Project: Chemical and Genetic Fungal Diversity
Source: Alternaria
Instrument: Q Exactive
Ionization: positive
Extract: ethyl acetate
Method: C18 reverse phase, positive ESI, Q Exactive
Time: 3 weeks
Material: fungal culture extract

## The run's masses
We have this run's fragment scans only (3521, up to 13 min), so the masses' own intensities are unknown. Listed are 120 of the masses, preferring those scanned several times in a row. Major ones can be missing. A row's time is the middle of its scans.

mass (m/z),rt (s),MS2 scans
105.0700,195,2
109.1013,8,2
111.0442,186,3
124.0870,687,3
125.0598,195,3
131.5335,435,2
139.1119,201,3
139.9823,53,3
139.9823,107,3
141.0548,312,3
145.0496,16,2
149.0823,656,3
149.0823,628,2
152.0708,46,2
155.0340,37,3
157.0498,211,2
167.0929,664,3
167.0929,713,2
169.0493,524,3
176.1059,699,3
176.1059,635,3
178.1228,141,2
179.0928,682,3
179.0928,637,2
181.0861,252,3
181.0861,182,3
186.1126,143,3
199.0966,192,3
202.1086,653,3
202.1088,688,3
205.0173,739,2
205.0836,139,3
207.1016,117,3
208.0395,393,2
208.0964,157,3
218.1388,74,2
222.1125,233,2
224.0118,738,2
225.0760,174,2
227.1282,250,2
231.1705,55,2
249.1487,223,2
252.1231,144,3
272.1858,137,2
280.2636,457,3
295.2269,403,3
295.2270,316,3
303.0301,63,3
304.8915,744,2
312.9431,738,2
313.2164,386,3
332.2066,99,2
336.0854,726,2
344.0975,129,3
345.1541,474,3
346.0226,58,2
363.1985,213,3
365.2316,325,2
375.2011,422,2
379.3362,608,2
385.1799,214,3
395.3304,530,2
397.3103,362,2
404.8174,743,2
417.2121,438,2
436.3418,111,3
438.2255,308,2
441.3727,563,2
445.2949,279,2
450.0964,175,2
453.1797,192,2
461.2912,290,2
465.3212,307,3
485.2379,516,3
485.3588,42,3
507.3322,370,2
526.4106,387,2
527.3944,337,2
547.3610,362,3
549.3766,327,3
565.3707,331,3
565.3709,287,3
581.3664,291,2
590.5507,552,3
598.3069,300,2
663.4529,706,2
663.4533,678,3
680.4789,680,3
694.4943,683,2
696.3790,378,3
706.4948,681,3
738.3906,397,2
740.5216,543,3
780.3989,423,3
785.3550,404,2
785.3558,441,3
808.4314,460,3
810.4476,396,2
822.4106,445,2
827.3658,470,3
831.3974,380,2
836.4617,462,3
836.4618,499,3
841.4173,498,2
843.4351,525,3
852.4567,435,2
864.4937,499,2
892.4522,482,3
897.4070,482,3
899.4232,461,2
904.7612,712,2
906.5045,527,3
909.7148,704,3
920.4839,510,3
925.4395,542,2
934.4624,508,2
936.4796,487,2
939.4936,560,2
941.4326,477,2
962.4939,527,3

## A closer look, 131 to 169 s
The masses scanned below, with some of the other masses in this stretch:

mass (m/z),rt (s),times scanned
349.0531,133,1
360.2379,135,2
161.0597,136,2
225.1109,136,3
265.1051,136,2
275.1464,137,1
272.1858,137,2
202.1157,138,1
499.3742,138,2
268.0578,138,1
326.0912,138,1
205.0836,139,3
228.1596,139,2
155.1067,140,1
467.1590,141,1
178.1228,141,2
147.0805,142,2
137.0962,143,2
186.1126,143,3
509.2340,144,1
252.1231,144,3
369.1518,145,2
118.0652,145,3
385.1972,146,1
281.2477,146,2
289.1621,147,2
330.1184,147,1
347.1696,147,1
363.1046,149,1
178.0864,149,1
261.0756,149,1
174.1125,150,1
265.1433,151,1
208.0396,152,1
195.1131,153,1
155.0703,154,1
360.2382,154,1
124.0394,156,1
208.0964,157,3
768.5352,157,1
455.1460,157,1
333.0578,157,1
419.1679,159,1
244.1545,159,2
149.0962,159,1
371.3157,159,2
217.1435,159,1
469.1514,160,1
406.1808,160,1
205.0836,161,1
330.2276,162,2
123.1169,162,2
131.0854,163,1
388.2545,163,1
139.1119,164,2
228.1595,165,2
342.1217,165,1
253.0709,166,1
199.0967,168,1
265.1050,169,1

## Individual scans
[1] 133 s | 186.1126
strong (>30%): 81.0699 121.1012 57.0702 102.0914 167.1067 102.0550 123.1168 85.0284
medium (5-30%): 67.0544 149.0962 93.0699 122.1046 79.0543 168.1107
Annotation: Likely formula C9H15NO3 ([M+H]+, ion C9H16NO3+). A better scan would help confirm this.
Assigned peaks: 102.0914: C5H12NO+ loss of C4H4O2; 102.0550: C4H8NO2+ loss of C5H8O; 93.0699: C7H9+ loss of C2H7NO3; 85.0284: C4H5O2+ loss of C5H11NO; 81.0699: C6H9+ loss of C3H7NO3; 79.0543: C6H7+ loss of C3H9NO3; 67.0544: C5H7+ loss of C4H9NO3; 57.0702: C4H9+ loss of C5H7NO3
Structure candidates for C9H15NO3 [M+H]+, most likely first: CC(=O)CC(=O)NC(=O)CC(C)C (in silico): 0.06; 2-methyl-N-(3-oxobutanoyl)butanamide, CCC(C)C(=O)NC(=O)CC(C)=O: 0.05; N-(3-oxobutanoyl)pentanamide, CCCCC(=O)NC(=O)CC(C)=O: 0.04; not listed: 0.85

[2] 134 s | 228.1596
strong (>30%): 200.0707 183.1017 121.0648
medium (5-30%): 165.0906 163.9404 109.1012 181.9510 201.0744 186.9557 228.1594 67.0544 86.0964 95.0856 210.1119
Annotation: Likely formula C12H18O3 ([M+NH4]+, ion C12H22NO3+).
Assigned peaks: 228.1594: C12H22NO3+ (precursor); 183.1017: C10H15O3+ loss of C2H7N; 165.0906: C10H13O2+; 121.0648: C8H9O+; 109.1012: C8H13+ loss of C4H9NO3; 95.0856: C7H11+ loss of C5H11NO3; 67.0544: C5H7+ loss of C7H15NO3

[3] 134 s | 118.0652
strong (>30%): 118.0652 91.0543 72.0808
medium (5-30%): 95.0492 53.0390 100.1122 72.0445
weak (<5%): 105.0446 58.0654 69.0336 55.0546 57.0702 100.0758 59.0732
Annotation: Tentative composition C8H8N+. Class: Benzene and substituted derivatives.
Assigned peaks: 118.0652: C8H8N+ (precursor); 91.0543: C7H7+ loss of HCN; 53.0390: C4H5+ loss of C4H3N

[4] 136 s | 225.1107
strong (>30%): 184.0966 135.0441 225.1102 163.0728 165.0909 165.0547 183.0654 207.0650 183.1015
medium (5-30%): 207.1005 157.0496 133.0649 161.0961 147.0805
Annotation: Tentative composition C10H18NaO4+. This spectrum alone may not be enough to confirm it.

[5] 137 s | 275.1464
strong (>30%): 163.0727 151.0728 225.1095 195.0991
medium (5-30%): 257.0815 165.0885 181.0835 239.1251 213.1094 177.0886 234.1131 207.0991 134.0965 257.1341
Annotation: Tentative composition C9H19N6O4+.
Assigned peaks: 239.1251: C9H15N6O2+ loss of 2 H2O; 225.1095: C8H13N6O2+; 213.1094: C7H13N6O2+ loss of C2H6O2; 207.0991: C8H11N6O+; 195.0991: C7H11N6O+; 181.0835: C6H9N6O+; 177.0886: C7H9N6+; 165.0885: C6H9N6+; 163.0727: C6H7N6+
Structure candidates for C9H18N6O4 [M+H]+, most likely first: COCN(CO)c1nc(N)nc(N(CO)COC)n1 (in silico): 0.09; COCN(COC)c1nc(N)nc(N(CO)CO)n1: 0.07; COCNc1nc(NCOC)nc(N(CO)CO)n1: 0.04; not listed: 0.80

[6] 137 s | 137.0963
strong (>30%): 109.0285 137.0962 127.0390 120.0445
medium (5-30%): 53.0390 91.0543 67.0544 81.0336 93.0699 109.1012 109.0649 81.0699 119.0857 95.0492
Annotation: Composition C9H13O+; not identified further.

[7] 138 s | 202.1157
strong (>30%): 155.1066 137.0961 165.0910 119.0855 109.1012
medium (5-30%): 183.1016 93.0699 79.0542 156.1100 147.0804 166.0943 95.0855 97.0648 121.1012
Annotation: Likely formula C10H16O4 ([M+H]+, ion C10H17O4+). The selected precursor is its M+1 isotope peak.

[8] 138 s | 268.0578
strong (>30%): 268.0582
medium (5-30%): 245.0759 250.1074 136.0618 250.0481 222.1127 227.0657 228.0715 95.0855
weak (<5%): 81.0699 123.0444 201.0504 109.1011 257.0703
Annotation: Precursor loses H2O to 250.0481. Fragments with one fitting formula: 136.0618 C5H6N5+, 123.0444 C7H7O2+, 81.0699 C6H9+. Often a marker: 136.0618 (protonated adenine); isomers are possible. No formula scored well. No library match.

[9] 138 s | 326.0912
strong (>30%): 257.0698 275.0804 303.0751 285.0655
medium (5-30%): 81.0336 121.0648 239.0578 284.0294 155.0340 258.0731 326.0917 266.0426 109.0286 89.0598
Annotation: Fragments with one fitting formula: 155.0340 C7H7O4+, 121.0648 C8H9O+, 109.0286 C6H5O2+, 89.0598 C4H9O2+, 81.0336 C5H5O+. No formula scored well. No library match.

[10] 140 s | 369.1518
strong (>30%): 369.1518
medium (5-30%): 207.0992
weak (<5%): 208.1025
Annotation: Composition C16H26NaO8+; not identified further.
Assigned peaks: 369.1518: C16H26NaO8+ (precursor); 207.0992: C10H16NaO3+ loss of C6H10O5

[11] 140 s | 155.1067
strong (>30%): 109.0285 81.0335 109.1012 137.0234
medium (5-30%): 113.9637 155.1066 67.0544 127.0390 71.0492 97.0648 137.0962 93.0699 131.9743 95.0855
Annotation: Likely formula C9H14O2 ([M+H]+, ion C9H15O2+).
Assigned peaks: 155.1066: C9H15O2+ (precursor); 137.0962: C9H13O+ loss of H2O; 109.1012: C8H13+ loss of CH2O2; 97.0648: C6H9O+ loss of C3H6O; 95.0855: C7H11+ loss of C2H4O2; 93.0699: C7H9+ loss of C2H6O2; 81.0335: C5H5O+ loss of C4H10O; 71.0492: C4H7O+ loss of C5H8O; 67.0544: C5H7+ loss of C4H8O2

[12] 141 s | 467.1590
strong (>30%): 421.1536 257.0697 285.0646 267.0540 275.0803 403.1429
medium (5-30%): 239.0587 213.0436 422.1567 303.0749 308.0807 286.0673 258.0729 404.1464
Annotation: Precursor loses CH2O2 to 421.1536, CH2O2 + H2O to 403.1429. Candidate ion formulas, none certain: C20H27N4O7S+, score 0.30. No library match.

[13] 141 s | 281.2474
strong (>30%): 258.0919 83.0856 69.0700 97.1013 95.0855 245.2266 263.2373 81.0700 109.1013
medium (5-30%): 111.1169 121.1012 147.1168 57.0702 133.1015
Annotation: Composition C18H33O2+; not identified further. Class: Fatty Acyls.
Assigned peaks: 263.2373: C18H31O+ loss of H2O; 245.2266: C18H29+ loss of 2 H2O; 147.1168: C11H15+; 133.1015: C10H13+; 121.1012: C9H13+ loss of C9H20O2; 111.1169: C8H15+ loss of C10H18O2; 109.1013: C8H13+ loss of C10H20O2; 97.1013: C7H13+ loss of C11H20O2; 95.0855: C7H11+ loss of C11H22O2; 83.0856: C6H11+ loss of C12H22O2; 81.0700: C6H9+; 69.0700: C5H9+; 57.0702: C4H9+

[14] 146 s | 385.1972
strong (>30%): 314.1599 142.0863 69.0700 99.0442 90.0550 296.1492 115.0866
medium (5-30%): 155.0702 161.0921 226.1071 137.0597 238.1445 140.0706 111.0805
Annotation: C18H29N2O7+ fits the precursor's mass; [M+H]+ of C18H28N2O7. Structure not assigned.
Assigned peaks: 314.1599: C15H24NO6+ loss of C3H5NO; 296.1492: C15H22NO5+ loss of C3H7NO2; 238.1445: C13H20NO3+ loss of C5H9NO4; 226.1071: C11H16NO4+ loss of C7H13NO3; 161.0921: C6H13N2O3+; 155.0702: C8H11O3+; 142.0863: C7H12NO2+; 140.0706: C7H10NO2+; 137.0597: C8H9O2+; 115.0866: C5H11N2O+; 111.0805: C7H11O+; 99.0442: C5H7O2+; 90.0550: C3H8NO2+; 69.0700: C5H9+

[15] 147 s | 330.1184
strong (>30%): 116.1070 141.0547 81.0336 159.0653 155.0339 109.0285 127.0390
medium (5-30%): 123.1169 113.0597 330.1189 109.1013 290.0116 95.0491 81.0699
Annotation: Composition C14H20NO8+; not identified further.
Assigned peaks: 330.1189: C14H20NO8+ (precursor); 159.0653: C7H11O4+ loss of C7H9NO4; 155.0339: C7H7O4+ loss of C7H13NO4; 141.0547: C7H9O3+ loss of C7H11NO5; 127.0390: C6H7O3+; 123.1169: C9H15+; 113.0597: C6H9O2+; 109.1013: C8H13+; 109.0285: C6H5O2+; 95.0491: C6H7O+; 81.0699: C6H9+; 81.0336: C5H5O+

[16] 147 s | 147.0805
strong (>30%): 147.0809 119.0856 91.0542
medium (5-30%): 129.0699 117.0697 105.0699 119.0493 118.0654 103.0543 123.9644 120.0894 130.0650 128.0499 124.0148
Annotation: Composition C10H11O+; not identified further.
Assigned peaks: 147.0809: C10H11O+ (precursor); 129.0699: C10H9+ loss of H2O; 119.0856: C9H11+ loss of CO; 119.0493: C8H7O+ loss of C2H4; 117.0697: C9H9+ loss of CH2O; 105.0699: C8H9+ loss of C2H2O; 103.0543: C8H7+ loss of C2H4O; 91.0542: C7H7+ loss of C3H4O

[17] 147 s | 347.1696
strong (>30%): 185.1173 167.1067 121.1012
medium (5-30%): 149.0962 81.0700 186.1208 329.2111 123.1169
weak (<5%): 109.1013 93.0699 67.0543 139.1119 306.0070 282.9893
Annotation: Tentative composition C16H27O8+.
Assigned peaks: 185.1173: C10H17O3+ loss of C6H10O5; 167.1067: C10H15O2+ loss of C6H12O6; 149.0962: C10H13O+ loss of C6H14O7; 123.1169: C9H15+; 121.1012: C9H13+; 109.1013: C8H13+; 93.0699: C7H9+; 81.0700: C6H9+
Structure candidates for C16H26O8 [M+H]+, most likely first: nepetaside, CC1COC(=O)C2C(C)C(OC3OC(CO)C(O)C(O)C3O)CC12: 0.09; CC1CCC2C(COC3OC(CO)C(O)C(O)C3O)COC(=O)C12: 0.03; not listed: 0.88

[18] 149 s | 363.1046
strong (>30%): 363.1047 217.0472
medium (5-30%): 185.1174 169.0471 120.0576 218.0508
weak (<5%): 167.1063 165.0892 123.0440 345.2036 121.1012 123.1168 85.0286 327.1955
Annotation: Likely formula C16H20O8 ([M+Na]+, ion C16H20NaO8+).
Assigned peaks: 363.1047: C16H20NaO8+ (precursor); 217.0472: C10H10NaO4+ loss of C6H10O4; 185.1174: C10H17O3+ loss of C6H3NaO5; 169.0471: C6H10NaO4+ loss of C10H10O4; 167.1063: C10H15O2+ loss of C6H5NaO6

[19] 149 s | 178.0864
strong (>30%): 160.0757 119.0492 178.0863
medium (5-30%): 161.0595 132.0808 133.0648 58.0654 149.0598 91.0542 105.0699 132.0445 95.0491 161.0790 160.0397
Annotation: Composition C10H12NO2+; not identified further.
Assigned peaks: 178.0863: C10H12NO2+ (precursor); 161.0595: C10H9O2+ loss of NH3; 160.0757: C10H10NO+ loss of H2O; 149.0598: C9H9O2+ loss of CH3N; 133.0648: C9H9O+ loss of CH3NO; 132.0808: C9H10N+ loss of CH2O2; 132.0445: C8H6NO+ loss of C2H6O; 119.0492: C8H7O+ loss of C2H5NO; 105.0699: C8H9+ loss of C2H3NO2; 95.0491: C6H7O+ loss of C4H5NO; 91.0542: C7H7+ loss of C3H5NO2; 58.0654: C3H8N+ loss of C7H4O2
Structure candidates for C10H11NO2 [M+H]+, most likely first: 5-Hydroxytryptophol, OCCc1c[nH]c2ccc(O)cc12: 0.11; 2-(1H-indol-3-yl)ethane-1,1-diol, OC(O)Cc1c[nH]c2ccccc12: 0.04; not listed: 0.85

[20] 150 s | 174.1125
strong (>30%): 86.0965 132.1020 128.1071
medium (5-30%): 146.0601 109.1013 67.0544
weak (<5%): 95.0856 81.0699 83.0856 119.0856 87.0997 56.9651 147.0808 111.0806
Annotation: Tentative: N-acetyl-l-leucine (C8H15NO3, [M+H]+), CC(=O)NC(CC(C)C)C(=O)O, or a close isomer. Class: Organic acids and derivatives / Carboxylic acids and derivatives.
Assigned peaks: 132.1020: C6H14NO2+ loss of C2H2O; 128.1071: C7H14NO+ loss of CH2O2; 86.0965: C5H12N+ loss of C3H4O3

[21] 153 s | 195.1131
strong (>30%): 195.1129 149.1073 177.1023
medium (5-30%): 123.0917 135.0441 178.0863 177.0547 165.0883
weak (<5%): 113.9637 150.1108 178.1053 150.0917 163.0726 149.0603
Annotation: Composition C10H15N2O2+; not identified further.
Assigned peaks: 195.1129: C10H15N2O2+ (precursor); 178.0863: C10H12NO2+ loss of NH3; 177.1023: C10H13N2O+ loss of H2O; 150.0917: C9H12NO+ loss of CH3NO; 149.1073: C9H13N2+ loss of CH2O2; 135.0441: C8H7O2+ loss of C2H8N2; 123.0917: C7H11N2+ loss of C3H4O2
Structure candidates for C10H14N2O2 [M+H]+, most likely first: 3-ethyl-4-(1H-imidazol-5-ylmethyl)oxolan-2-one, CCC1C(=O)OCC1Cc1cnc[nH]1: 0.11; Laccarin, CC(O)=C1C(O)=NC2C1=NCCC2C: 0.07; 3-(4,5,6,7-tetrahydro-1H-benzimidazol-2-yl)propanoic acid, O=C(O)CCc1nc2c([nH]1)CCCC2: 0.04; not listed: 0.78

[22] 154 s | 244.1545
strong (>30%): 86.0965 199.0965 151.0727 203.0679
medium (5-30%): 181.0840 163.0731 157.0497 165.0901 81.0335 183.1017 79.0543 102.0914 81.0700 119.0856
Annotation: Composition C12H22NO4+; not identified further.
Assigned peaks: 199.0965: C10H15O4+ loss of C2H7N; 183.1017: C10H15O3+ loss of C2H7NO; 157.0497: C7H9O4+ loss of C5H13N; 119.0856: C9H11+; 81.0700: C6H9+ loss of C6H13NO4; 81.0335: C5H5O+ loss of C7H17NO3; 79.0543: C6H7+ loss of C6H15NO4

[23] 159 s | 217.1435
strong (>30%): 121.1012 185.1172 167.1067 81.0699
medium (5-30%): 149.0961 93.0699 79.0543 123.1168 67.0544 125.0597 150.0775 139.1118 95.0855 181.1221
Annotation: Likely formula C11H20O4 ([M+H]+, ion C11H21O4+).
Assigned peaks: 185.1172: C10H17O3+ loss of CH4O; 181.1221: C11H17O2+ loss of 2 H2O; 167.1067: C10H15O2+; 149.0961: C10H13O+; 139.1118: C9H15O+ loss of C2H6O3; 123.1168: C9H15+ loss of C2H6O4; 121.1012: C9H13+; 95.0855: C7H11+ loss of C4H10O4; 93.0699: C7H9+; 81.0699: C6H9+ loss of C5H12O4; 79.0543: C6H7+; 67.0544: C5H7+ loss of C6H14O4

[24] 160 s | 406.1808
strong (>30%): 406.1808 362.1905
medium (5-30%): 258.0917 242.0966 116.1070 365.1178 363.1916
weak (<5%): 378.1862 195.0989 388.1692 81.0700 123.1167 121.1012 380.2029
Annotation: Precursor loses CO2 to 362.1905. Candidate ion formulas, none certain: C28H24NO2+, score 0.84. The first would be C28H23NO2 as [M+H]+. If C28H24NO2+: fragments: 388.1692 C28H22NO+, 378.1862 C27H24NO+, 362.1905 C27H24N+, 258.0917 C18H12NO+, 242.0966 C18H12N+, 121.1012 C9H13+, 81.0700 C6H9+. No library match.

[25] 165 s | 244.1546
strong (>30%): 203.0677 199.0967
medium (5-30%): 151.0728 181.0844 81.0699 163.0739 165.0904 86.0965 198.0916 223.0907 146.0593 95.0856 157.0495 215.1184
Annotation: Composition C12H22NO4+; not identified further. A better scan would help confirm this.

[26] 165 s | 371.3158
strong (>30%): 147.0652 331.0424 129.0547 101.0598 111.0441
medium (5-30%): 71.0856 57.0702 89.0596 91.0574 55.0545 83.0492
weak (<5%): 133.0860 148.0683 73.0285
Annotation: Likely formula C22H42O4 ([M+H]+, ion C22H43O4+). Class: Fatty Acyls.
Assigned peaks: 147.0652: C6H11O4+; 129.0547: C6H9O3+; 111.0441: C6H7O2+; 101.0598: C5H9O2+; 83.0492: C5H7O+; 71.0856: C5H11+; 57.0702: C4H9+; 55.0545: C4H7+

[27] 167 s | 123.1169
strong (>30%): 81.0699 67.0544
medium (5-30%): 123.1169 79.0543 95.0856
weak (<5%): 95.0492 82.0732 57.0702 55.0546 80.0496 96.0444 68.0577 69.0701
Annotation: Composition C9H15+; not identified further.
Assigned peaks: 123.1169: C9H15+ (precursor); 95.0856: C7H11+ loss of C2H4; 81.0699: C6H9+ loss of C3H6; 79.0543: C6H7+ loss of C3H8; 67.0544: C5H7+ loss of C4H8

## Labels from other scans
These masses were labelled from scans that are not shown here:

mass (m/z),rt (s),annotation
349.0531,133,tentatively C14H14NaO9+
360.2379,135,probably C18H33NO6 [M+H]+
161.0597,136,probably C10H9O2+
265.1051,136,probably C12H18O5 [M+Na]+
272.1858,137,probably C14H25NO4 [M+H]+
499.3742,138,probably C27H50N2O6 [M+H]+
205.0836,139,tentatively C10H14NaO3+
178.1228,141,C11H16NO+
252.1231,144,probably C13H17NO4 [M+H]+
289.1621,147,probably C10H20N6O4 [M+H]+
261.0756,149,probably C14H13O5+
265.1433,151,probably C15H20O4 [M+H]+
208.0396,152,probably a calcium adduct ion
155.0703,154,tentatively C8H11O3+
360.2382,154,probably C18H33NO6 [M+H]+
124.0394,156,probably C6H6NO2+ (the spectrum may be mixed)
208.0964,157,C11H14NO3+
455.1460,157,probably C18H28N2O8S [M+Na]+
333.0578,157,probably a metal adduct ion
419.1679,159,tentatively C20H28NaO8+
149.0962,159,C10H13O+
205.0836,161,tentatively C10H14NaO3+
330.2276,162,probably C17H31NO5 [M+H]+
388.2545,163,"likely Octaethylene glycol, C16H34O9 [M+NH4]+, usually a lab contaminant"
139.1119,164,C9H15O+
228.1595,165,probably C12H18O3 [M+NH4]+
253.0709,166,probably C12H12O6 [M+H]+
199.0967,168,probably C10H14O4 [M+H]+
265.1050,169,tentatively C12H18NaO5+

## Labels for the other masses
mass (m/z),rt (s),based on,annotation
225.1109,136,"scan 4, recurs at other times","tentatively C10H18NaO4+ (perhaps background, or a peak's tail)"
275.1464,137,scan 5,tentatively C9H19N6O4+
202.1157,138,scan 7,perhaps an isotope peak of C10H17O4+
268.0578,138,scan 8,unknown
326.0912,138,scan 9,unknown
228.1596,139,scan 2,probably C12H18O3 [M+NH4]+
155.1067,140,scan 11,probably C9H14O2 [M+H]+
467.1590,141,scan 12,unknown
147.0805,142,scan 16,C10H11O+
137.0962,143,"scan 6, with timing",probably [M+H-H2O]+ of the molecule that gives 155.1067 (C9H14O2)
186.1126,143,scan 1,probably C9H15NO3 [M+H]+
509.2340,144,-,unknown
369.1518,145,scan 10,C16H26NaO8+
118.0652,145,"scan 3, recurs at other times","tentatively C8H8N+ (perhaps background, or a peak's tail)"
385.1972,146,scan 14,probably C18H28N2O7 [M+H]+
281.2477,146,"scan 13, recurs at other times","C18H33O2+ (perhaps background, or a peak's tail)"
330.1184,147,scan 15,C14H20NO8+
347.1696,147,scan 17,tentatively C16H27O8+
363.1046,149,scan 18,probably C16H20O8 [M+Na]+
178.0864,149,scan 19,C10H12NO2+
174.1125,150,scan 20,"tentatively N-acetyl-l-leucine or an isomer, C8H15NO3 [M+H]+"
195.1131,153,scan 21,C10H15N2O2+
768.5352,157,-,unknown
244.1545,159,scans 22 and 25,C12H22NO4+
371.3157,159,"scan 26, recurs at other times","probably C22H42O4 [M+H]+ (perhaps background, or a peak's tail)"
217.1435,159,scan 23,probably C11H20O4 [M+H]+
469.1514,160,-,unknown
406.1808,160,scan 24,unknown
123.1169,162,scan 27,C9H15+
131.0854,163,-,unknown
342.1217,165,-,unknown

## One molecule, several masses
- At 140 s, 2 masses probably come from one molecule, C9H14O2: 155.1067 [M+H]+ and 137.0962 [M+H-H2O]+.